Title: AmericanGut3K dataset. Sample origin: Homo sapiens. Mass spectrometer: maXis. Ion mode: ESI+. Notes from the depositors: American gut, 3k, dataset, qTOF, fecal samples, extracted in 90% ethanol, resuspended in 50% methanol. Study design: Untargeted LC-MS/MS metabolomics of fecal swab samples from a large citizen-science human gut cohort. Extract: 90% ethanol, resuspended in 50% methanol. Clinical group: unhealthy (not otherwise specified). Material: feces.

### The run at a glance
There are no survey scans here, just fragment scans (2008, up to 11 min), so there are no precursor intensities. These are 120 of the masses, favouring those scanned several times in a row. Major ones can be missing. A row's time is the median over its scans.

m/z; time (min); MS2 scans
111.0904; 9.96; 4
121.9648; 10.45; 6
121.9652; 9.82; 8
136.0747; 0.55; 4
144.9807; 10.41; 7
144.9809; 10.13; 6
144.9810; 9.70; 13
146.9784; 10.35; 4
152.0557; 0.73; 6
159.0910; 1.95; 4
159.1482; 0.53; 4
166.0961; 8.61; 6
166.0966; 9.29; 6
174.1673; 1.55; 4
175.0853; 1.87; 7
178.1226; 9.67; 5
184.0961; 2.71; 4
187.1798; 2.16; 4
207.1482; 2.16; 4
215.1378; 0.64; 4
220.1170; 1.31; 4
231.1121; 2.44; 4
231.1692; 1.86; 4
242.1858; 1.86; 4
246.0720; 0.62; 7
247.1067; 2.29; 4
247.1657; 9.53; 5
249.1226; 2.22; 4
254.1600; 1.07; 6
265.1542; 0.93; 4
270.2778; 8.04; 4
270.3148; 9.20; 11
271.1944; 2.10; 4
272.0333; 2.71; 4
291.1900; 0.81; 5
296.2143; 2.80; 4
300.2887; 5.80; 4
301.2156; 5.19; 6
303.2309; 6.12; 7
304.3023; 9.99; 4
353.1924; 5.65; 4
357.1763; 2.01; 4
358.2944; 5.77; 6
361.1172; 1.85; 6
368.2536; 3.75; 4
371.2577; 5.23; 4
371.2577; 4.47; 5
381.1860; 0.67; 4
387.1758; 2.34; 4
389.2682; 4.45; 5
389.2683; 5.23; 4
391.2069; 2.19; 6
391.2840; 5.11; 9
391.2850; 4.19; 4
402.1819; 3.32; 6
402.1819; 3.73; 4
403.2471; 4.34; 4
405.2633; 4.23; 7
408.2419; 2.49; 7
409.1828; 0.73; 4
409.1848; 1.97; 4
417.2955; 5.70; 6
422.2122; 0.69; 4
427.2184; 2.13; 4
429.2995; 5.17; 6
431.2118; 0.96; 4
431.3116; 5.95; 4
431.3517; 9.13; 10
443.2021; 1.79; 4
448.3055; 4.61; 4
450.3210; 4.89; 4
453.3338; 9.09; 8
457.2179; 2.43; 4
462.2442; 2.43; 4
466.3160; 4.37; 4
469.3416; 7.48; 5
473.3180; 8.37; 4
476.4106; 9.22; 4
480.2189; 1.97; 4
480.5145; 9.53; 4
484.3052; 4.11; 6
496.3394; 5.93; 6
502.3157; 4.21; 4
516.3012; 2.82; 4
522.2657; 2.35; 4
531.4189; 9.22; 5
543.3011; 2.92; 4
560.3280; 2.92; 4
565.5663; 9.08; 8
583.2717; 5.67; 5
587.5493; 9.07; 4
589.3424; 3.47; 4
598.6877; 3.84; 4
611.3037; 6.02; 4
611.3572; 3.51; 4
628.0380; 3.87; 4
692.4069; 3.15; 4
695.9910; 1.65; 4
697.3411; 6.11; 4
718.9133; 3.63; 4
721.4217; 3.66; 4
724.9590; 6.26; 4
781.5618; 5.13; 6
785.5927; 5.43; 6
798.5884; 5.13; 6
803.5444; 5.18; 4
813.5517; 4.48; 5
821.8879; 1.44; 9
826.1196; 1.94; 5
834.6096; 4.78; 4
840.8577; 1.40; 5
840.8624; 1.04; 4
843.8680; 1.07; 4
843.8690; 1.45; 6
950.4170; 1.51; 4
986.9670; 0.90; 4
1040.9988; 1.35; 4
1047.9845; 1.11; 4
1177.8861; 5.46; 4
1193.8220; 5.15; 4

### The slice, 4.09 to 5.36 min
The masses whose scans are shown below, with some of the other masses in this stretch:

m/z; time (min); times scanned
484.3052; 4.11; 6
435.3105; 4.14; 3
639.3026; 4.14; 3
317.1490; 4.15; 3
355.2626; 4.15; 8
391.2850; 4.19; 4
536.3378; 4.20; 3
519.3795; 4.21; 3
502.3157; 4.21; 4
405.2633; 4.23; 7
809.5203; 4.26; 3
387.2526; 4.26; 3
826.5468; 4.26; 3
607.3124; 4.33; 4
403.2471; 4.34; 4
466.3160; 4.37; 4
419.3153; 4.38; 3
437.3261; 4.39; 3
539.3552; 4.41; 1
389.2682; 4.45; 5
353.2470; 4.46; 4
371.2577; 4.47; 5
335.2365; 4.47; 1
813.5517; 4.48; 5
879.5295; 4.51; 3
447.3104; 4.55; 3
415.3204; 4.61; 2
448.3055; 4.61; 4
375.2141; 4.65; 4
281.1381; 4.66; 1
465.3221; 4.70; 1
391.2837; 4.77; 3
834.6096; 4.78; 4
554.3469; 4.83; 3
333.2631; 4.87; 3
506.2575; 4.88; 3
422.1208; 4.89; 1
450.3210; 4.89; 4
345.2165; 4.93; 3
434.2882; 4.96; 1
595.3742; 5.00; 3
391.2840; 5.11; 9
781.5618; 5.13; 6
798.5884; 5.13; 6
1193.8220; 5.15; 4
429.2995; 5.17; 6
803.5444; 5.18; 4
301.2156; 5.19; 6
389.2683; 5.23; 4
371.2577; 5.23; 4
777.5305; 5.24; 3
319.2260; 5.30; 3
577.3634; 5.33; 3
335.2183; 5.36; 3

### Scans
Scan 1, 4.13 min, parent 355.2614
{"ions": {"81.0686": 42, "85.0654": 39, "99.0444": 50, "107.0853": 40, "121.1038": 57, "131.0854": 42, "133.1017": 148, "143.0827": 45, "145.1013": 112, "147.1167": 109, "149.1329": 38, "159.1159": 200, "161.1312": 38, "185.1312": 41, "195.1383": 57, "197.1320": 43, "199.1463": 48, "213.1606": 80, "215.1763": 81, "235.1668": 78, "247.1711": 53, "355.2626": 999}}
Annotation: Ion formula probably C24H35O2+. Possibly formed in the source. Confidence 0.86.
Peak formulas, by exact mass: 81.0686 C6H9+; 85.0654 C5H9O+; 99.0444 C5H7O2+; 107.0853 C8H11+; 131.0854 C10H11+; 133.1017 C10H13+; 145.1013 C11H13+; 147.1167 C11H15+; 149.1329 C11H17+; 159.1159 C12H15+; 161.1312 C12H17+; 185.1312 C14H17+; 195.1383 C12H19O2+; 197.1320 C15H17+; 199.1463 C15H19+; 213.1606 C16H21+; 215.1763 C16H23+; 235.1668 C15H23O2+; 355.2626 precursor

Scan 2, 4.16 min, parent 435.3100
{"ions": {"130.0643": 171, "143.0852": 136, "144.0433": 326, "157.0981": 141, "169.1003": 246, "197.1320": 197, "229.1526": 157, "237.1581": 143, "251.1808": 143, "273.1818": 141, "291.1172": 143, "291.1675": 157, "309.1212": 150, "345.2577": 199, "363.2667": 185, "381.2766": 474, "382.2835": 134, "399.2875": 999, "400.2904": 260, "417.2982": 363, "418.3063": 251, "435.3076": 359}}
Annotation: The ion is C26H43O5+. Confidence 0.94.
Peak formulas, by exact mass: 143.0852 C11H11+; 169.1003 C13H13+; 197.1320 C15H17+; 273.1818 C18H25O2+; 363.2667 C26H35O+; 381.2766 C26H37O2+ (loss of 3 H2O); 399.2875 C26H39O3+ (loss of 2 H2O); 417.2982 C26H41O4+ (loss of H2O); 435.3076 precursor

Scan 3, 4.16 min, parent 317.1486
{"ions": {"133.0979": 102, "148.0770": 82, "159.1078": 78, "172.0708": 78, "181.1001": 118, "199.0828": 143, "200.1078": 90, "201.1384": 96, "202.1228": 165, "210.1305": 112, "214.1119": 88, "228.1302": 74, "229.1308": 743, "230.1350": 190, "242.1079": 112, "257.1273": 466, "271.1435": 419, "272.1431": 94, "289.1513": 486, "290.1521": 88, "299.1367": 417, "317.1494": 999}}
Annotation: Likely formula C17H20N2O4 ([M+H]+, ion C17H21N2O4+). Confidence 0.80.
Peak formulas, by exact mass: 133.0979 C5H13N2O2+; 181.1001 C14H13+; 200.1078 C13H14NO+; 201.1384 C13H17N2+; 202.1228 C13H16NO+; 229.1308 C14H17N2O+ (loss of C3H4O3); 257.1273 C15H17N2O2+ (loss of C2H4O2); 271.1435 C16H19N2O2+ (loss of CH2O2); 289.1513 C16H21N2O3+ (loss of CO); 299.1367 C17H19N2O3+ (loss of H2O); 317.1494 precursor

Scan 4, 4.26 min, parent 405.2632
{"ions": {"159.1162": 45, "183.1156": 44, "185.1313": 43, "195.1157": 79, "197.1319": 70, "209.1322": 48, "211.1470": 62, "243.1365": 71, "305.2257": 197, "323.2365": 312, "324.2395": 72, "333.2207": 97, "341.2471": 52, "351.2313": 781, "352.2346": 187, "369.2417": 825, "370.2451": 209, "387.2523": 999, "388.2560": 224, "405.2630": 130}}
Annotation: 3a-7,12-diketo-cholanic-acid, C24H36O5, [M+H]+, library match (level 2). SMILES C1(O)CCC2(C)C(CC(=O)C3C2CC(=O)C2(C)C(C(C)CCC(=O)O)CCC32)C1. Compound class: Lipids and lipid-like molecules > Steroids and steroid derivatives.
Peak formulas, by exact mass: 185.1313 C14H17+; 195.1157 C15H15+; 197.1319 C15H17+; 211.1470 C16H19+; 243.1365 C16H19O2+; 305.2257 C23H29+; 323.2365 C23H31O+; 333.2207 C24H29O+; 341.2471 C23H33O2+ (loss of CH2O2 + H2O); 351.2313 C24H31O2+ (loss of 3 H2O); 369.2417 C24H33O3+ (loss of 2 H2O); 387.2523 C24H35O4+ (loss of H2O); 405.2630 precursor

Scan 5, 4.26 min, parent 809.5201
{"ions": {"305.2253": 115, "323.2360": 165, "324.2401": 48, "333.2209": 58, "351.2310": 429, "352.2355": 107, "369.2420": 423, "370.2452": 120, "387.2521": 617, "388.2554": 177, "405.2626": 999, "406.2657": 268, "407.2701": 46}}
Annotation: Comes out with scan 4, and together they fit one molecule, C24H36O5, as [M+H]+ there and [2M+H]+ here. That would make the ion C48H73O10+.
Peak formulas, by exact mass: 305.2253 C23H29+; 323.2360 C23H31O+; 333.2209 C24H29O+; 351.2310 C24H31O2+; 387.2521 C24H35O4+; 405.2626 C24H37O5+

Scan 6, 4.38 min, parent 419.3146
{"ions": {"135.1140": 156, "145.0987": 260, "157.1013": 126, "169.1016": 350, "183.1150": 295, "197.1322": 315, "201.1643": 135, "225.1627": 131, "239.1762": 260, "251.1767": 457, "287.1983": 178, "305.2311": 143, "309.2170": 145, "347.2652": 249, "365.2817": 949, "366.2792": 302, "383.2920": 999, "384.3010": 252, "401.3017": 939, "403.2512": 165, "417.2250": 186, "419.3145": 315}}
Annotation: The ion is C26H43O4+. Confidence 0.91.
Peak formulas, by exact mass: 145.0987 C11H13+; 157.1013 C12H13+; 169.1016 C13H13+; 183.1150 C14H15+; 197.1322 C15H17+; 201.1643 C15H21+; 225.1627 C17H21+; 287.1983 C19H27O2+; 365.2817 C26H37O+ (loss of 3 H2O); 383.2920 C26H39O2+ (loss of 2 H2O); 401.3017 C26H41O3+ (loss of H2O); 419.3145 precursor

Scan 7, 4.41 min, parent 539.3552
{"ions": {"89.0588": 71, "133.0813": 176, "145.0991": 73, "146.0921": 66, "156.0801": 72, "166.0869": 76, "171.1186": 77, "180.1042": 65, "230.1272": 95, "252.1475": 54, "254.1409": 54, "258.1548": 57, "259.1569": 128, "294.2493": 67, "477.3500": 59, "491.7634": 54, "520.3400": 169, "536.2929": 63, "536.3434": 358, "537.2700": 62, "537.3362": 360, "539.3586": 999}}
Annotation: Low-mass fragments fit 156.0801 C11H10N+, 89.0588 C4H9O2+. Commonly read as 89.0588 (polyethylene glycol unit), though other structures fit.

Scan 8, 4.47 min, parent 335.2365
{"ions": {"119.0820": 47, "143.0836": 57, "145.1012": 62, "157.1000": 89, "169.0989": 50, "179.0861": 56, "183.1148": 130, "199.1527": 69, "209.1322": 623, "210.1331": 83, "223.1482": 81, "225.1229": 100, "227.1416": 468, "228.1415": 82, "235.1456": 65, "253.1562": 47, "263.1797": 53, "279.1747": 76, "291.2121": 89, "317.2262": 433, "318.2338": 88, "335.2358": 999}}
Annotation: The ion is C24H31O+. Confidence 0.90.
Peak formulas, by exact mass: 143.0836 C11H11+; 145.1012 C11H13+; 157.1000 C12H13+; 169.0989 C13H13+; 179.0861 C14H11+; 183.1148 C14H15+; 209.1322 C16H17+; 223.1482 C17H19+; 227.1416 C16H19O+; 235.1456 C18H19+; 253.1562 C18H21O+ (loss of C6H10); 263.1797 C20H23+ (loss of C4H8O); 279.1747 C20H23O+ (loss of C4H8); 317.2262 C24H29+ (loss of H2O); 335.2358 precursor

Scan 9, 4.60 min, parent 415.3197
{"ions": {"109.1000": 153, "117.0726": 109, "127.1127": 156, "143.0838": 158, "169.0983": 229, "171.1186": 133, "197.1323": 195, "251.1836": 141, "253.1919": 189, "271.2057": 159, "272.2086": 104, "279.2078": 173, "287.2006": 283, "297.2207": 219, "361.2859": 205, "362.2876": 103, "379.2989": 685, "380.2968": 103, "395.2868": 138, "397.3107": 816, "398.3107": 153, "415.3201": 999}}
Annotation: The ion is C27H43O3+. Confidence 0.98.
Peak formulas, by exact mass: 109.1000 C8H13+; 143.0838 C11H11+; 169.0983 C13H13+; 197.1323 C15H17+; 253.1919 C19H25+; 271.2057 C19H27O+; 287.2006 C19H27O2+; 297.2207 C21H29O+; 361.2859 C27H37+ (loss of 3 H2O); 379.2989 C27H39O+ (loss of 2 H2O); 397.3107 C27H41O2+ (loss of H2O); 415.3201 precursor

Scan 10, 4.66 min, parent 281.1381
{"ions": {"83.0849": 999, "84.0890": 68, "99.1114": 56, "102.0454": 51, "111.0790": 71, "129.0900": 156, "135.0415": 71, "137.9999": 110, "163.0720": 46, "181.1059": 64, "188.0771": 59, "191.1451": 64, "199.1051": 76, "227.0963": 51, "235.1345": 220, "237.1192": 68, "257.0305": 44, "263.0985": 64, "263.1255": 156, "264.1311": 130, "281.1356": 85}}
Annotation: Neutral losses: H2O to 263.1255. Low-mass fragments fit 83.0849 C6H11+.

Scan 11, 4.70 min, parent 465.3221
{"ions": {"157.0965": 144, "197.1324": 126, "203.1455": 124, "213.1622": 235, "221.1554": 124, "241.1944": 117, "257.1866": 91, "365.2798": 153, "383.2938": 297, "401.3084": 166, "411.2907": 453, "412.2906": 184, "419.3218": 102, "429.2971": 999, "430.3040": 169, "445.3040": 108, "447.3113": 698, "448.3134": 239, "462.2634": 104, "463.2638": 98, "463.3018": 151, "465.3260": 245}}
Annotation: Ion formula probably C27H45O6+. Confidence 0.61.
Peak formulas, by exact mass: 197.1324 C15H17+; 213.1622 C16H21+; 241.1944 C18H25+; 257.1866 C18H25O+; 365.2798 C26H37O+; 383.2938 C26H39O2+; 411.2907 C27H39O3+ (loss of 3 H2O); 429.2971 C27H41O4+ (loss of 2 H2O); 447.3113 C27H43O5+ (loss of H2O)

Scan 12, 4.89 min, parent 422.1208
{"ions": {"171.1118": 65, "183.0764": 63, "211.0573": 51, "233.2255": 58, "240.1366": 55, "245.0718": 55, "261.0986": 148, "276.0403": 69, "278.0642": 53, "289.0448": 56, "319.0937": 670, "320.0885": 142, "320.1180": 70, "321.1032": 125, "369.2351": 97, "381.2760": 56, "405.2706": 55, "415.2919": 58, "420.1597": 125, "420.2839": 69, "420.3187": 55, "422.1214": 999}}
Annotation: Formula candidates: C19H24N3O4S2+ 0.24; C18H20N3O9+ 0.11; C15H24N3O9S+ 0.11.

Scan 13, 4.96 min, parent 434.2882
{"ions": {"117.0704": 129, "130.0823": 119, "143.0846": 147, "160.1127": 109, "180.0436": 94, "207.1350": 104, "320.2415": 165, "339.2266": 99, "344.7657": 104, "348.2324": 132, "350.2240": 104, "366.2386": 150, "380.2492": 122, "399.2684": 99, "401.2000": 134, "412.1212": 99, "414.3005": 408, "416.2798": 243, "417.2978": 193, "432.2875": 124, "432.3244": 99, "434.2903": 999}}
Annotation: Ion formula probably C25H40NO5+. Confidence 0.55.
Peak formulas, by exact mass: 117.0704 C9H9+; 143.0846 C11H11+; 160.1127 C11H14N+; 207.1350 C13H19O2+; 320.2415 C16H34NO5+; 339.2266 C23H31O2+; 348.2324 C24H30NO+; 366.2386 C24H32NO2+; 416.2798 C25H38NO4+ (loss of H2O); 434.2903 precursor
Ranked candidates for C25H39NO5 [M+H]+: aspochalasin K, COC1C(O)CCC(C)=CC2C=C(C)C(C)C3C(CC(C)C)NC(=O)C23C(=O)CC1O 4%; Flavichalasine F, COC1CC(=O)C23C(=O)NC(CC(C)C)C2C(C)C(C)=CC3C=C(C)CCC(O)C1O 3%; Korormicin, CCCCCCCCC1OC1CC=CC=CC(O)CC(=O)NC1=CC(C)(CC)OC1=O 3%; not listed 90%

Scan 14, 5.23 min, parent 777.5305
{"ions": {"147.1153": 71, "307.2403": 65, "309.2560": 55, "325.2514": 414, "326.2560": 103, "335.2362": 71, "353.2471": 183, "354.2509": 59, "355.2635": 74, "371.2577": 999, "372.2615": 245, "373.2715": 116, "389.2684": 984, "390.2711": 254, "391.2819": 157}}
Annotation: The ion is C48H73O8+. Confidence 1.00. Likely class: Steroids and steroid derivatives.
Peak formulas, by exact mass: 147.1153 C11H15+; 307.2403 C23H31+; 309.2560 C23H33+; 325.2514 C23H33O+; 335.2362 C24H31O+; 353.2471 C24H33O2+; 355.2635 C24H35O2+; 371.2577 C24H35O3+; 373.2715 C24H37O3+; 389.2684 C24H37O4+; 391.2819 C24H39O4+

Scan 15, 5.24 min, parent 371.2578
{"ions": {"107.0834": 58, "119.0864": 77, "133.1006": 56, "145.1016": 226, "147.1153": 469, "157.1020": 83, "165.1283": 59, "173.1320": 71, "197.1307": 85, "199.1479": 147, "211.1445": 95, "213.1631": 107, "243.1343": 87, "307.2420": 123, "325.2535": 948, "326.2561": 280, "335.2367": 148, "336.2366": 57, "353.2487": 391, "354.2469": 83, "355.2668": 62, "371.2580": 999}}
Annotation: The ion is C24H35O3+. Confidence 1.00. Likely class: Steroids and steroid derivatives.
Peak formulas, by exact mass: 107.0834 C8H11+; 119.0864 C9H11+; 133.1006 C10H13+; 145.1016 C11H13+; 147.1153 C11H15+; 173.1320 C13H17+; 197.1307 C15H17+; 199.1479 C15H19+; 211.1445 C16H19+; 213.1631 C16H21+; 243.1343 C16H19O2+; 307.2420 C23H31+ (loss of CH2O2 + H2O); 325.2535 C23H33O+ (loss of CH2O2); 335.2367 C24H31O+ (loss of 2 H2O); 353.2487 C24H33O2+ (loss of H2O); 371.2580 precursor

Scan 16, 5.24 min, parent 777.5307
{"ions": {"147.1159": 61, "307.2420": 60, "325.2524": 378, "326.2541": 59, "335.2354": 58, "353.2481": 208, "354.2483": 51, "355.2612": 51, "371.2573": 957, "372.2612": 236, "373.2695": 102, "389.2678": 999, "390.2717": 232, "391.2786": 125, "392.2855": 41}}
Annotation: The ion is C48H73O8+. Confidence 1.00.
Peak formulas, by exact mass: 147.1159 C11H15+; 307.2420 C23H31+; 325.2524 C23H33O+; 335.2354 C24H31O+; 355.2612 C24H35O2+; 371.2573 C24H35O3+; 373.2695 C24H37O3+; 389.2678 C24H37O4+; 391.2786 C24H39O4+

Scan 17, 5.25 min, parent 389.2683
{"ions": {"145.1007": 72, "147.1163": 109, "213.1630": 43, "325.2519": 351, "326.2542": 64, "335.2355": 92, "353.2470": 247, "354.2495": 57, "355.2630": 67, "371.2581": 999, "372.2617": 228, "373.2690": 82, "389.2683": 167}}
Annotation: The ion is C24H37O4+. Confidence 1.00. Likely class: Steroids and steroid derivatives.
Peak formulas, by exact mass: 145.1007 C11H13+; 147.1163 C11H15+; 213.1630 C16H21+; 325.2519 C23H33O+ (loss of CH2O2 + H2O); 335.2355 C24H31O+ (loss of 3 H2O); 353.2470 C24H33O2+ (loss of 2 H2O); 371.2581 C24H35O3+ (loss of H2O); 389.2683 precursor

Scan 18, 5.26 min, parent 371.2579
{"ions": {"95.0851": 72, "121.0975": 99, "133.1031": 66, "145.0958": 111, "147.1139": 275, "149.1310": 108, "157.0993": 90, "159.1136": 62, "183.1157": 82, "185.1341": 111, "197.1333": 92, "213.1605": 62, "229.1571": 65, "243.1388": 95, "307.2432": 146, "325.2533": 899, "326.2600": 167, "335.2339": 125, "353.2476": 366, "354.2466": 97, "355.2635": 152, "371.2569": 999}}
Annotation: The ion is C24H35O3+. Confidence 1.00. Likely class: Steroids and steroid derivatives.
Peak formulas, by exact mass: 95.0851 C7H11+; 149.1310 C11H17+; 157.0993 C12H13+; 183.1157 C14H15+; 197.1333 C15H17+; 213.1605 C16H21+; 229.1571 C16H21O+; 243.1388 C16H19O2+; 307.2432 C23H31+ (loss of CH2O2 + H2O); 325.2533 C23H33O+ (loss of CH2O2); 335.2339 C24H31O+ (loss of 2 H2O); 353.2476 C24H33O2+ (loss of H2O); 371.2569 precursor

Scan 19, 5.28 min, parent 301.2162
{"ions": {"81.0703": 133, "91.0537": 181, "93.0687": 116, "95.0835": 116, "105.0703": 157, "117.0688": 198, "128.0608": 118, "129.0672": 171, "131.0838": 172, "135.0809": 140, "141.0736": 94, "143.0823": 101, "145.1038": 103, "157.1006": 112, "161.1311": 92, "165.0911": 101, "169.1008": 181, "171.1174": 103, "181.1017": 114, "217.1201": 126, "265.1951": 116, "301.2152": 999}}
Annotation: The ion is C20H29O2+. Confidence 1.00.
Peak formulas, by exact mass: 81.0703 C6H9+; 91.0537 C7H7+; 93.0687 C7H9+; 95.0835 C7H11+; 105.0703 C8H9+; 117.0688 C9H9+; 131.0838 C10H11+; 135.0809 C9H11O+; 157.1006 C12H13+; 161.1311 C12H17+; 165.0911 C10H13O2+; 169.1008 C13H13+; 171.1174 C13H15+; 217.1201 C14H17O2+ (loss of C6H12); 265.1951 C20H25+ (loss of 2 H2O); 301.2152 precursor

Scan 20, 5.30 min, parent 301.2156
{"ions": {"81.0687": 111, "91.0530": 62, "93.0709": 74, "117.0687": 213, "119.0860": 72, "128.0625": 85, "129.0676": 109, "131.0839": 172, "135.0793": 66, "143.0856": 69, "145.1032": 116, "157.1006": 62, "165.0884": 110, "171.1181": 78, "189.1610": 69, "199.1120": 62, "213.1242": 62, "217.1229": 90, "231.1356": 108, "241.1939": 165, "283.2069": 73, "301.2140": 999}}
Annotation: The ion is C20H29O2+. Confidence 1.00.
Peak formulas, by exact mass: 81.0687 C6H9+; 91.0530 C7H7+; 93.0709 C7H9+; 117.0687 C9H9+; 119.0860 C9H11+; 129.0676 C10H9+; 131.0839 C10H11+; 135.0793 C9H11O+; 143.0856 C11H11+; 157.1006 C12H13+; 165.0884 C10H13O2+; 189.1610 C14H21+; 199.1120 C14H15O+; 213.1242 C15H17O+ (loss of C5H12O); 217.1229 C14H17O2+ (loss of C6H12); 231.1356 C15H19O2+ (loss of C5H10); 241.1939 C18H25+ (loss of C2H4O2); 283.2069 C20H27O+ (loss of H2O); 301.2140 precursor
Ranked candidates for C20H30O3 [M+H-H2O]+: CCCCCC=CCC=CC1C(C2CCCC(=O)O2)CC2OC21 6%; not listed 94%

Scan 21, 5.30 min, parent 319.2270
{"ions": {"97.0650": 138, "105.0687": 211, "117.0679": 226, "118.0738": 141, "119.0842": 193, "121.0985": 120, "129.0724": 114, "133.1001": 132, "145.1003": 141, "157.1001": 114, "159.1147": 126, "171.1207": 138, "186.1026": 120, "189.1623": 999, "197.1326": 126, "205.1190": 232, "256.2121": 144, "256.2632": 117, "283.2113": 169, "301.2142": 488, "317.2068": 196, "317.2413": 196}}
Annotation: The ion is C20H31O3+. Confidence 0.99.
Peak formulas, by exact mass: 97.0650 C6H9O+; 105.0687 C8H9+; 117.0679 C9H9+; 119.0842 C9H11+; 133.1001 C10H13+; 145.1003 C11H13+; 157.1001 C12H13+; 159.1147 C12H15+; 189.1623 C14H21+; 205.1190 C13H17O2+; 301.2142 C20H29O2+ (loss of H2O)

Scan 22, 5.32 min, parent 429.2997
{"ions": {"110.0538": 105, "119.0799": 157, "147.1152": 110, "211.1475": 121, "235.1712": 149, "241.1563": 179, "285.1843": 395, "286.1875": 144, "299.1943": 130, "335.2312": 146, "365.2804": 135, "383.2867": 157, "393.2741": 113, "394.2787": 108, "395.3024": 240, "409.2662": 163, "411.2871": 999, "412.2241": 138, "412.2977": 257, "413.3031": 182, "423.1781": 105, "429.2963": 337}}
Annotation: The ion is C27H41O4+. Confidence 0.94.
Peak formulas, by exact mass: 147.1152 C11H15+; 211.1475 C16H19+; 241.1563 C17H21O+; 285.1843 C19H25O2+; 335.2312 C24H31O+; 365.2804 C26H37O+ (loss of CH2O2 + H2O); 393.2741 C27H37O2+ (loss of 2 H2O); 411.2871 C27H39O3+ (loss of H2O); 429.2963 precursor

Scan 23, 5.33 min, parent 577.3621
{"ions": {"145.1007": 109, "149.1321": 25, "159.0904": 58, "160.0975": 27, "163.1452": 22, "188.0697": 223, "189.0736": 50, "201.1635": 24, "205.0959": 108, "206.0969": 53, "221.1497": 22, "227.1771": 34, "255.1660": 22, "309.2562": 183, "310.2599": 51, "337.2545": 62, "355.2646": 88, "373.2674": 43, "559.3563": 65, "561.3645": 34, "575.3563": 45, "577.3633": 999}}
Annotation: Likely formula C35H48N2O5 ([M+H]+, ion C35H49N2O5+). Confidence 0.91. Likely class: Steroids and steroid derivatives.
Peak formulas, by exact mass: 145.1007 C11H13+; 149.1321 C11H17+; 159.0904 C10H11N2+; 160.0975 C7H14NO3+; 188.0697 C11H10NO2+; 201.1635 C15H21+; 205.0959 C11H13N2O2+; 221.1497 C9H21N2O4+; 227.1771 C17H23+; 255.1660 C13H23N2O3+; 309.2562 C23H33+; 355.2646 C24H35O2+
Ranked candidates for C35H48N2O5 [M+H]+: CC(CCC(=O)NC(Cc1c[nH]c2ccccc12)C(=O)O)C1CCC2C3CCC4CC(O)CCC4(C)C3CC(=O)C12C (in silico) 16%; CC(CCC(=O)NC(Cc1c[nH]c2ccccc12)C(=O)O)C1CCC2C3C(=O)CC4CC(O)CCC4(C)C3CCC12C 10%; not listed 74%

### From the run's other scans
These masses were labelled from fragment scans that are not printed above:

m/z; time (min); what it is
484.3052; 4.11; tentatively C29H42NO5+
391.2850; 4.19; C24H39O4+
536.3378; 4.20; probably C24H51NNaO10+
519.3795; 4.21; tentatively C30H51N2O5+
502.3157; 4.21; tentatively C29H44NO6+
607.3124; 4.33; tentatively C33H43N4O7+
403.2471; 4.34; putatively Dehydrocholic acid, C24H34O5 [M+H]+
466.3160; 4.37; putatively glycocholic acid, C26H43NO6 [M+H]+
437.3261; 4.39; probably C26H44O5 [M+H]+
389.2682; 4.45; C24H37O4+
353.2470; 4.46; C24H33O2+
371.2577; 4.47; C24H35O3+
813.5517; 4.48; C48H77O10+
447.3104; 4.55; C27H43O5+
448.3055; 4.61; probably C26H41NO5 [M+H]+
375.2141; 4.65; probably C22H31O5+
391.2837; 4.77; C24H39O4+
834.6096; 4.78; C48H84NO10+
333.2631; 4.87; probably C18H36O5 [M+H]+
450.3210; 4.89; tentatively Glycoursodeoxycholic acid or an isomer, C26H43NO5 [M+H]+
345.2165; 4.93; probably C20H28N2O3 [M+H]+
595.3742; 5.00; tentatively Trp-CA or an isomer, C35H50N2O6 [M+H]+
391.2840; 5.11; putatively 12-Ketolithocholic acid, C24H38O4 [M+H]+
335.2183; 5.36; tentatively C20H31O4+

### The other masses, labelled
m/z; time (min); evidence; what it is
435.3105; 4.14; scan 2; C26H43O5+
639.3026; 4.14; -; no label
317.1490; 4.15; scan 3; probably C17H20N2O4 [M+H]+
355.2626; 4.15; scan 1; tentatively C24H35O2+
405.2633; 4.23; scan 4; putatively 3a-7,12-diketo-cholanic-acid, C24H36O5 [M+H]+
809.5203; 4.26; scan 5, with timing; probably [2M+H]+ of the molecule that gives 405.2633 (putatively 3a-7,12-diketo-cholanic-acid)
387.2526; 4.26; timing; probably [M+H-H2O]+ of the molecule that gives 405.2633 (putatively 3a-7,12-diketo-cholanic-acid)
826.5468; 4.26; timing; probably [2M+NH4]+ of the molecule that gives 405.2633 (putatively 3a-7,12-diketo-cholanic-acid)
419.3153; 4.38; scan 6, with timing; probably [M+H-H2O]+ of the molecule that gives 437.3261 (C26H44O5)
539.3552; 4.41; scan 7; no label
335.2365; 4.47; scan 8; C24H31O+
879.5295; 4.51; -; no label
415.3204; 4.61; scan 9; C27H43O3+
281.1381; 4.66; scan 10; no label
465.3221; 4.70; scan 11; tentatively C27H45O6+
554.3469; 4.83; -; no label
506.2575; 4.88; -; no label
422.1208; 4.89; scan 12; no label
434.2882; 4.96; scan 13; tentatively C25H40NO5+
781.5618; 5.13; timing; probably [2M+H]+ of the molecule that gives 391.2840 (putatively 12-Ketolithocholic acid)
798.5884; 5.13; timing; probably [2M+NH4]+ of the molecule that gives 391.2840 (putatively 12-Ketolithocholic acid)
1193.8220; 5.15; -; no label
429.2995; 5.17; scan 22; C27H41O4+
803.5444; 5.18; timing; probably [2M+Na]+ of the molecule that gives 391.2840 (putatively 12-Ketolithocholic acid)
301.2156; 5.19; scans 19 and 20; C20H29O2+
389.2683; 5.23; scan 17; C24H37O4+
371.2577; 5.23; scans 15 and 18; C24H35O3+
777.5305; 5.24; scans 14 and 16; C48H73O8+
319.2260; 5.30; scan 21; C20H31O3+
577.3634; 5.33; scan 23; probably C35H48N2O5 [M+H]+

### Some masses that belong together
- At 4.23 min, 4 masses probably come from one molecule, putatively 3a-7,12-diketo-cholanic-acid (C24H36O5): 405.2633 [M+H]+, 387.2526 [M+H-H2O]+, 809.5203 [2M+H]+ and 826.5468 [2M+NH4]+.
- At 4.39 min, 2 masses probably come from one molecule, C26H44O5: 437.3261 [M+H]+ and 419.3153 [M+H-H2O]+.
- At 5.11 min, 4 masses probably come from one molecule, putatively 12-Ketolithocholic acid (C24H38O4): 391.2840 [M+H]+, 781.5618 [2M+H]+, 803.5444 [2M+Na]+ and 798.5884 [2M+NH4]+.